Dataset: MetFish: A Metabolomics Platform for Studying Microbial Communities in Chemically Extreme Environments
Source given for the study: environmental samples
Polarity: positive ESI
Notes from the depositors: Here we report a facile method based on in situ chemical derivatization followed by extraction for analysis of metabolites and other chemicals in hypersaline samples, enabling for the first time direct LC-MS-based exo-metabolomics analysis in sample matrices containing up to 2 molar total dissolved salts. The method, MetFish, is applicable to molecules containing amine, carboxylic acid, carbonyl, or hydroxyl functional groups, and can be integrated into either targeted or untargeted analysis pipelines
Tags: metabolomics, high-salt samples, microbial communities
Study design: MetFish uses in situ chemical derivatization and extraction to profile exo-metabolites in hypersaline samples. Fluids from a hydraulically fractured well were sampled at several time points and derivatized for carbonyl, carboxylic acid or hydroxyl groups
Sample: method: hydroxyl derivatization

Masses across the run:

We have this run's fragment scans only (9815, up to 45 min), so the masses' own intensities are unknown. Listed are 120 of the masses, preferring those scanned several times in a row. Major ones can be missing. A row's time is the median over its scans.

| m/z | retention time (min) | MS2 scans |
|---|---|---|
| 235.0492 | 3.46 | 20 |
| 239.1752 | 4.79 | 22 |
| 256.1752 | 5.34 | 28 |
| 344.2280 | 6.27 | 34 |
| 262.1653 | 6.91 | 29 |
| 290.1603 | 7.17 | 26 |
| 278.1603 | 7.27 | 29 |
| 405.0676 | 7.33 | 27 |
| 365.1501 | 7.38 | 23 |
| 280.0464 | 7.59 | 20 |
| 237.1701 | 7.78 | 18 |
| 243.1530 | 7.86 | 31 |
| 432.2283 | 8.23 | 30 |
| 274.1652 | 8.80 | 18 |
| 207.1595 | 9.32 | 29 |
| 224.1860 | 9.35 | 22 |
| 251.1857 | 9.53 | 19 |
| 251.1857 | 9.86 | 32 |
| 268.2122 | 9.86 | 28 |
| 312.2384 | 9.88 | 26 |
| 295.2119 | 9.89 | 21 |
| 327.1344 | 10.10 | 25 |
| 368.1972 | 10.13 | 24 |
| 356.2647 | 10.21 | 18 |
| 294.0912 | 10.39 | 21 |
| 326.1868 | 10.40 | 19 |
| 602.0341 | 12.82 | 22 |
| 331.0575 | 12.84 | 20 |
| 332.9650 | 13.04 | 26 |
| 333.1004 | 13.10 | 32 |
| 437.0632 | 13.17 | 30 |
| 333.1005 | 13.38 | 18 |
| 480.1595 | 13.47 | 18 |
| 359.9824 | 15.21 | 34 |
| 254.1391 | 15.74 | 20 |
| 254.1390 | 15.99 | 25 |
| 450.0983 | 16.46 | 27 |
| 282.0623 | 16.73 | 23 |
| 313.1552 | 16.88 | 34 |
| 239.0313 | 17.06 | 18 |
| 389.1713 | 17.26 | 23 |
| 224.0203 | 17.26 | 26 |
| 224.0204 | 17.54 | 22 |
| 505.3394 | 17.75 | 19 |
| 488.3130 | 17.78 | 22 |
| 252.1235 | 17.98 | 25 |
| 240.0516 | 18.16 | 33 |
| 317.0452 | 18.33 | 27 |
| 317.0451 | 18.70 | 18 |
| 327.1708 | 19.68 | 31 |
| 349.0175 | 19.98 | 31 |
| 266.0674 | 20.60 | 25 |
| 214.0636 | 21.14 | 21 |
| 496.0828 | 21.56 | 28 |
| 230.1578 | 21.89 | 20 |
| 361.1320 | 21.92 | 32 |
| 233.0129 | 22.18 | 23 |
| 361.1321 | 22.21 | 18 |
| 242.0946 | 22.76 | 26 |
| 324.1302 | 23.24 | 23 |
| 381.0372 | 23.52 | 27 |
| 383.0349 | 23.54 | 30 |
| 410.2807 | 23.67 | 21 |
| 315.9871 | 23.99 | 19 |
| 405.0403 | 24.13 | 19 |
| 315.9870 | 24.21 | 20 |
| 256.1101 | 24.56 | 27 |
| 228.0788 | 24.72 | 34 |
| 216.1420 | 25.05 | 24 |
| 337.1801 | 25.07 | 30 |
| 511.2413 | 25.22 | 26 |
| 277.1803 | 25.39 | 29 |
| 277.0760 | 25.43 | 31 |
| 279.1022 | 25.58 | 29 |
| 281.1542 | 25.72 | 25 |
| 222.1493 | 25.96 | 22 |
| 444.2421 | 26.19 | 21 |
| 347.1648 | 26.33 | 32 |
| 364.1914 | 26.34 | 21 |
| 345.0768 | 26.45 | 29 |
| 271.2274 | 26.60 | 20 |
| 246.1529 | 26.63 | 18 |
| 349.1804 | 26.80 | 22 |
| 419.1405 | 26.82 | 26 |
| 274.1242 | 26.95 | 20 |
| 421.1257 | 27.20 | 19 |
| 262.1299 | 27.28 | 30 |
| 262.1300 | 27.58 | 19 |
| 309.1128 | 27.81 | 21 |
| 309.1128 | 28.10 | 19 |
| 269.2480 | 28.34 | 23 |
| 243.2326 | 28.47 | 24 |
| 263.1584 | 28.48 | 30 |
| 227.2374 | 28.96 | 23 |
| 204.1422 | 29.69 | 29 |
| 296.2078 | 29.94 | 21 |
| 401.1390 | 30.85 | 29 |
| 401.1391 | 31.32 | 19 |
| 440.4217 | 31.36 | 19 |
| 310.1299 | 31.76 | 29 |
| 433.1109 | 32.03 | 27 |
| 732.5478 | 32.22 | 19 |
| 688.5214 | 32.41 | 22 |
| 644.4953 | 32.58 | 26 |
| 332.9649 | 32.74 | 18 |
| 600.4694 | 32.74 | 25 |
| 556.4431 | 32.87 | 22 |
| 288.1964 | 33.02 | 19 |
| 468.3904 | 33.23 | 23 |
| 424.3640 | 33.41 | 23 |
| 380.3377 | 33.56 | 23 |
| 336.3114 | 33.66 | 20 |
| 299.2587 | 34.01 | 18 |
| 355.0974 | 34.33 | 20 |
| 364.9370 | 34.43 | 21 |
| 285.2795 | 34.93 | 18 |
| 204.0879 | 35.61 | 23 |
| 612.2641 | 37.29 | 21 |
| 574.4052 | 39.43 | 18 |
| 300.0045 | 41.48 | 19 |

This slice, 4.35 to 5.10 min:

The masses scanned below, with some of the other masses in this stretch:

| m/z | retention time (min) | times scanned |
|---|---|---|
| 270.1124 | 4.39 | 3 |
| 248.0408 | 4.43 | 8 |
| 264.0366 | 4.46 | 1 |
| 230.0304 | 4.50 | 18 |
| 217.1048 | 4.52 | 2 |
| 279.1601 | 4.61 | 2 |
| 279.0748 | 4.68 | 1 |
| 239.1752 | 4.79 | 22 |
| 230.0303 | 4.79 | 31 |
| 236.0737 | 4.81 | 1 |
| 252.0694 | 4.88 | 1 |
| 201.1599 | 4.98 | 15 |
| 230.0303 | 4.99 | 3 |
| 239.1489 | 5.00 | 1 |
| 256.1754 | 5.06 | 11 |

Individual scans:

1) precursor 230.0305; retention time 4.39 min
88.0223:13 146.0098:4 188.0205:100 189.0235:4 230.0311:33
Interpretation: Best ion formula, uncertain: C9H12NO2S2+. (p = 0.53).
Structure candidates for C9H11NO2S2 [M+H]+, most likely first:
- CC(=O)C(C(C)=O)=C1SCC(=S)N1C (in silico) (0.13)
- not listed (0.87)
Peak formulas, by exact mass:
- 230.0311 C9H12NO2S2+ precursor
- 188.0205 C7H10NOS2+
- 146.0098 C5H8NS2+
- 88.0223 C3H6NS+

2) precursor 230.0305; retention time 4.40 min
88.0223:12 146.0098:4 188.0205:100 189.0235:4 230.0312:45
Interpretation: Best ion formula, uncertain: C9H12NO2S2+. (p = 0.53).
Structure candidates for C9H11NO2S2 [M+H]+, most likely first:
- CC(=O)C(C(C)=O)=C1SCC(=S)N1C (in silico) (0.13)
- not listed (0.87)
Peak formulas, by exact mass:
- 230.0312 C9H12NO2S2+ precursor
- 188.0205 C7H10NOS2+
- 88.0223 C3H6NS+

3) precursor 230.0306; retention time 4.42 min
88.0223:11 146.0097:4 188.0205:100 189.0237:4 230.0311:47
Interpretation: Best ion formula, uncertain: C9H12NO2S2+. (p = 0.53).
Structure candidates for C9H11NO2S2 [M+H]+, most likely first:
- CC(=O)C(C(C)=O)=C1SCC(=S)N1C (in silico) (0.13)
- not listed (0.87)
Peak formulas, by exact mass:
- 230.0311 C9H12NO2S2+ precursor
- 188.0205 C7H10NOS2+
- 88.0223 C3H6NS+

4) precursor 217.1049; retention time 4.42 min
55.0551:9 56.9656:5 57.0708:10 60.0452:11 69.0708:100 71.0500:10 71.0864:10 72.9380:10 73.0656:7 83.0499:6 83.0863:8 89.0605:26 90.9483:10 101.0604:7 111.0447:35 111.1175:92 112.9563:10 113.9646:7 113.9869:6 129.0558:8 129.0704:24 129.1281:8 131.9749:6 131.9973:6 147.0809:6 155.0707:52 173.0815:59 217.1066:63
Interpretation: Small ions: 129.0704 C10H9+, 89.0605 C4H9O2+, 73.0656 C4H9O+, 71.0864 C5H11+, 60.0452 C2H6NO+, 57.0708 C4H9+, 55.0551 C4H7+.

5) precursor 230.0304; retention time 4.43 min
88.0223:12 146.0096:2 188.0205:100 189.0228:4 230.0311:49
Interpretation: Best ion formula, uncertain: C9H12NO2S2+. (p = 0.53).
Structure candidates for C9H11NO2S2 [M+H]+, most likely first:
- CC(=O)C(C(C)=O)=C1SCC(=S)N1C (in silico) (0.13)
- not listed (0.87)
Peak formulas, by exact mass:
- 230.0311 C9H12NO2S2+ precursor
- 188.0205 C7H10NOS2+
- 88.0223 C3H6NS+

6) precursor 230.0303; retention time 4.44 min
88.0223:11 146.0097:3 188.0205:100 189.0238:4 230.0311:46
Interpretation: Best ion formula, uncertain: C9H12NO2S2+. (p = 0.53).
Structure candidates for C9H11NO2S2 [M+H]+, most likely first:
- CC(=O)C(C(C)=O)=C1SCC(=S)N1C (in silico) (0.13)
- not listed (0.87)
Peak formulas, by exact mass:
- 230.0311 C9H12NO2S2+ precursor
- 188.0205 C7H10NOS2+
- 88.0223 C3H6NS+

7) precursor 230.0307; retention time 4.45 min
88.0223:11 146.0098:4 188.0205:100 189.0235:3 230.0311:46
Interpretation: Best ion formula, uncertain: C9H12NO2S2+. (p = 0.53).
Structure candidates for C9H11NO2S2 [M+H]+, most likely first:
- CC(=O)C(C(C)=O)=C1SCC(=S)N1C (in silico) (0.13)
- not listed (0.87)
Peak formulas, by exact mass:
- 230.0311 C9H12NO2S2+ precursor
- 188.0205 C7H10NOS2+
- 88.0223 C3H6NS+

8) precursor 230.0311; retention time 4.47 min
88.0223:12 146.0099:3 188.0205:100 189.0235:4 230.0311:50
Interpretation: Best ion formula, uncertain: C9H12NO2S2+. (p = 0.53).
Peak formulas, by exact mass:
- 230.0311 C9H12NO2S2+ precursor
- 188.0205 C7H10NOS2+
- 88.0223 C3H6NS+

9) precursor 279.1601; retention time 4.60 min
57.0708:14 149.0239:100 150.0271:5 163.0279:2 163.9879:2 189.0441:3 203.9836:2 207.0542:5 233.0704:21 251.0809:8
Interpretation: Composition C16H23O4+; not identified further. A better scan would help confirm this. (p = 0.95).
Structure candidates for C16H22O4 [M+H]+, most likely first:
- Octyl hydrogen phthalate, CCCCCCCCOC(=O)c1ccccc1C(=O)O (0.05)
- Dibutyl phthalate, CCCCOC(=O)c1ccccc1C(=O)OCCCC (0.04)
- Diisobutyl phthalate, CC(C)COC(=O)c1ccccc1C(=O)OCC(C)C (0.04)
- not listed (0.87)
Peak formulas, by exact mass:
- 149.0239 C8H5O3+
- 57.0708 C4H9+

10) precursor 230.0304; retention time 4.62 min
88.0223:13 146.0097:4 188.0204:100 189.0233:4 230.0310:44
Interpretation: Best ion formula, uncertain: C9H12NO2S2+. (p = 0.53).
Structure candidates for C9H11NO2S2 [M+H]+, most likely first:
- CC(=O)C(C(C)=O)=C1SCC(=S)N1C (in silico) (0.13)
- not listed (0.87)
Peak formulas, by exact mass:
- 230.0310 C9H12NO2S2+ precursor
- 188.0204 C7H10NOS2+
- 146.0097 C5H8NS2+
- 88.0223 C3H6NS+

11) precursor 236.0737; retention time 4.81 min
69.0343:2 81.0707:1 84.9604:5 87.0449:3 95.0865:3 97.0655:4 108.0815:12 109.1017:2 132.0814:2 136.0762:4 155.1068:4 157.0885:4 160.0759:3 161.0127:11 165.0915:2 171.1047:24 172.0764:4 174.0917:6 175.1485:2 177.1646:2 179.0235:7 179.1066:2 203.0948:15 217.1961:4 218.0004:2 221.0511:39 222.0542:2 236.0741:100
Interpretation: [M+H]+ of C12H13NO2S; best candidate, uncertain: 5-(dimethylamino)naphthalene-1-sulfinic acid, CN(C)c1cccc2c(S(=O)O)cccc12. (p = 0.61). Class: Naphthalenes.
Structure candidates for C12H13NO2S [M+H]+, most likely first:
- 5-(dimethylamino)naphthalene-1-sulfinic acid, CN(C)c1cccc2c(S(=O)O)cccc12 (0.61)
- N,N-dimethyl-6-sulfonyl-5H-naphthalen-2-amine, CN(C)c1ccc2c(c1)C=CC(=S(=O)=O)C2 (0.04)
- not listed (0.35)
Peak formulas, by exact mass:
- 236.0741 C12H14NO2S+ precursor
- 221.0511 C11H11NO2S+•
- 203.0948 C12H13NO2+•
- 174.0917 C11H12NO+
- 172.0764 C11H10NO+
- 171.1047 C12H13N+•
- 165.0915 C10H13O2+
- 160.0759 C10H10NO+
- 136.0762 C8H10NO+
- 132.0814 C9H10N+
- 108.0815 C7H10N+
- 97.0655 C6H9O+
- 95.0865 C7H11+
- 87.0449 C4H7O2+
- 69.0343 C4H5O+

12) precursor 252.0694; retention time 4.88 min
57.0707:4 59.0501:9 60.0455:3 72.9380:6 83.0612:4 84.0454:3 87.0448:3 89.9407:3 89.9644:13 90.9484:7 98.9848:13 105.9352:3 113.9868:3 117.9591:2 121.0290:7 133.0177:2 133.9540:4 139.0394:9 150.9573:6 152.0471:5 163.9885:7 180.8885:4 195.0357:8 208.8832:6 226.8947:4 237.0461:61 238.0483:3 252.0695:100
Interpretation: Likely iron adduct ion: FeC11H18NO2+. (p = 0.66)

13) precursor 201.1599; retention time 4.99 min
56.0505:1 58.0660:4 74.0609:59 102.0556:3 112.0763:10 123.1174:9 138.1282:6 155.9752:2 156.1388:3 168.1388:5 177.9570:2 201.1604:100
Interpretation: [M+H]+ of C10H20N2O2, probably N-(1-hydroxy-2,2,6,6-tetramethylpiperidin-4-yl)formamide, CC1(C)CC(NC=O)CC(C)(C)N1O. (p = 0.75).
Structure candidates for C10H20N2O2 [M+H]+, most likely first:
- N-(1-hydroxy-2,2,6,6-tetramethylpiperidin-4-yl)formamide, CC1(C)CC(NC=O)CC(C)(C)N1O (0.75)
- not listed (0.25)
Peak formulas, by exact mass:
- 201.1604 C10H21N2O2+ precursor
- 156.1388 C9H18NO+
- 138.1282 C9H16N+
- 123.1174 C9H15+
- 112.0763 C6H10NO+
- 102.0556 C4H8NO2+
- 74.0609 C3H8NO+
- 58.0660 C3H8N+

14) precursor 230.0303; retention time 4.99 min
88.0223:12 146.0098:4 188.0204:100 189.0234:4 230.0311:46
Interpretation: Best ion formula, uncertain: C9H12NO2S2+. (p = 0.53).
Structure candidates for C9H11NO2S2 [M+H]+, most likely first:
- CC(=O)C(C(C)=O)=C1SCC(=S)N1C (in silico) (0.13)
- not listed (0.87)
Peak formulas, by exact mass:
- 230.0311 C9H12NO2S2+ precursor
- 188.0204 C7H10NOS2+
- 88.0223 C3H6NS+

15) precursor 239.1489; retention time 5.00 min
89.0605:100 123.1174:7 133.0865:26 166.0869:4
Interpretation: [M+H]+ of C10H22O6; best candidate, uncertain: pentaethylene glycol, OCCOCCOCCOCCOCCO. (p = 0.50). Class: Organooxygen compounds.
Structure candidates for C10H22O6 [M+H]+, most likely first:
- pentaethylene glycol, OCCOCCOCCOCCOCCO (0.50)
- not listed (0.50)
Peak formulas, by exact mass:
- 133.0865 C6H13O3+
- 123.1174 C9H15+
- 89.0605 C4H9O2+

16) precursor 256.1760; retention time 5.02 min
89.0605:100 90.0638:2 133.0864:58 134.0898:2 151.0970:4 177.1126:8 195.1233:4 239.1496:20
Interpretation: Comes out with scan 15, and together they fit one molecule, C10H22O6, as [M+H]+ there and [M+NH4]+ here. [M+NH4]+ of C10H22O6: pentaethylene glycol, OCCOCCOCCOCCOCCO. (p = 0.91).
Structure candidates for C10H22O6 [M+NH4]+, most likely first:
- pentaethylene glycol, OCCOCCOCCOCCOCCO (0.91)
- not listed (0.09)
Peak formulas, by exact mass:
- 239.1496 C10H23O6+
- 195.1233 C8H19O5+ (*OCCOCCOCCOCCO)
- 177.1126 C8H17O4+ (*CCOCCOCCOCCO)
- 151.0970 C6H15O4+ (*OCCOCCOCCO)
- 133.0864 C6H13O3+ (*CCOCCOCCO)
- 89.0605 C4H9O2+ (*CCOCCO)

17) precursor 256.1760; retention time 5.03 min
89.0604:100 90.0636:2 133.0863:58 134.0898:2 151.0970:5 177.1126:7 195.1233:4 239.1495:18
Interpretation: Elutes with scan 15, and together they fit one molecule, C10H22O6, as [M+H]+ there and [M+NH4]+ here. [M+NH4]+ of C10H22O6: pentaethylene glycol, OCCOCCOCCOCCOCCO. (p = 0.91).
Structure candidates for C10H22O6 [M+NH4]+, most likely first:
- pentaethylene glycol, OCCOCCOCCOCCOCCO (0.91)
- not listed (0.09)
Peak formulas, by exact mass:
- 239.1495 C10H23O6+
- 177.1126 C8H17O4+ (*CCOCCOCCOCCO)
- 151.0970 C6H15O4+ (*OCCOCCOCCO)
- 133.0863 C6H13O3+ (*CCOCCOCCO)
- 89.0604 C4H9O2+ (*CCOCCO)

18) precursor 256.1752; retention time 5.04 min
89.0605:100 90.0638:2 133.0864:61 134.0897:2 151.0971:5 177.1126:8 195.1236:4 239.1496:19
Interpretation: Appears at about the same time as scan 15, and together they fit one molecule, C10H22O6, as [M+H]+ there and [M+NH4]+ here. [M+NH4]+ of C10H22O6: pentaethylene glycol, OCCOCCOCCOCCOCCO. (p = 0.91).
Structure candidates for C10H22O6 [M+NH4]+, most likely first:
- pentaethylene glycol, OCCOCCOCCOCCOCCO (0.91)
- not listed (0.09)
Peak formulas, by exact mass:
- 239.1496 C10H23O6+
- 195.1236 C8H19O5+ (*OCCOCCOCCOCCO)
- 177.1126 C8H17O4+ (*CCOCCOCCOCCO)
- 151.0971 C6H15O4+ (*OCCOCCOCCO)
- 133.0864 C6H13O3+ (*CCOCCOCCO)
- 89.0605 C4H9O2+ (*CCOCCO)

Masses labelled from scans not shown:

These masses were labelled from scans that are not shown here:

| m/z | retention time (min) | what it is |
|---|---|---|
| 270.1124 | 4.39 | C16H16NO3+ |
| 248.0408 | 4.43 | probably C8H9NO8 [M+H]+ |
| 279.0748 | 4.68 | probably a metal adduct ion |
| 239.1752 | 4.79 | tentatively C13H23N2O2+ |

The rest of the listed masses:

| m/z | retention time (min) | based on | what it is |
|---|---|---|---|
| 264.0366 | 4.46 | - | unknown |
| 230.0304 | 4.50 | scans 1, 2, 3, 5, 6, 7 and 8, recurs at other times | tentatively C9H12NO2S2+ (perhaps background, or a peak's tail) |
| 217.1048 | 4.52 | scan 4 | unknown |
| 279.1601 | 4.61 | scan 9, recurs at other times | probably C16H23O4+ (perhaps background, or a peak's tail) |
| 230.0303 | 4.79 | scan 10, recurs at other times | tentatively C9H12NO2S2+ (perhaps background, or a peak's tail) |
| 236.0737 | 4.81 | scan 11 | tentatively 5-(dimethylamino)naphthalene-1-sulfinic acid, C12H13NO2S [M+H]+ |
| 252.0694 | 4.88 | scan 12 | probably an iron adduct ion |
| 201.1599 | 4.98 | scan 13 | likely N-(1-hydroxy-2,2,6,6-tetramethylpiperidin-4-yl)formamide, C10H20N2O2 [M+H]+, usually a lab contaminant |
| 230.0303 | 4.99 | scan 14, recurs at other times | tentatively C9H12NO2S2+ (perhaps background, or a peak's tail) |
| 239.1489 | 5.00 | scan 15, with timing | probably [M+H]+ of the molecule that gives 256.1754 (pentaethylene glycol), usually a lab contaminant |
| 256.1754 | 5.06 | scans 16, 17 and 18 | pentaethylene glycol, C10H22O6 [M+NH4]+, usually a lab contaminant |

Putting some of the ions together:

- At 5.06 min, 2 masses probably come from one molecule, pentaethylene glycol (C10H22O6), usually a lab contaminant: 256.1754 [M+NH4]+ and 239.1489 [M+H]+.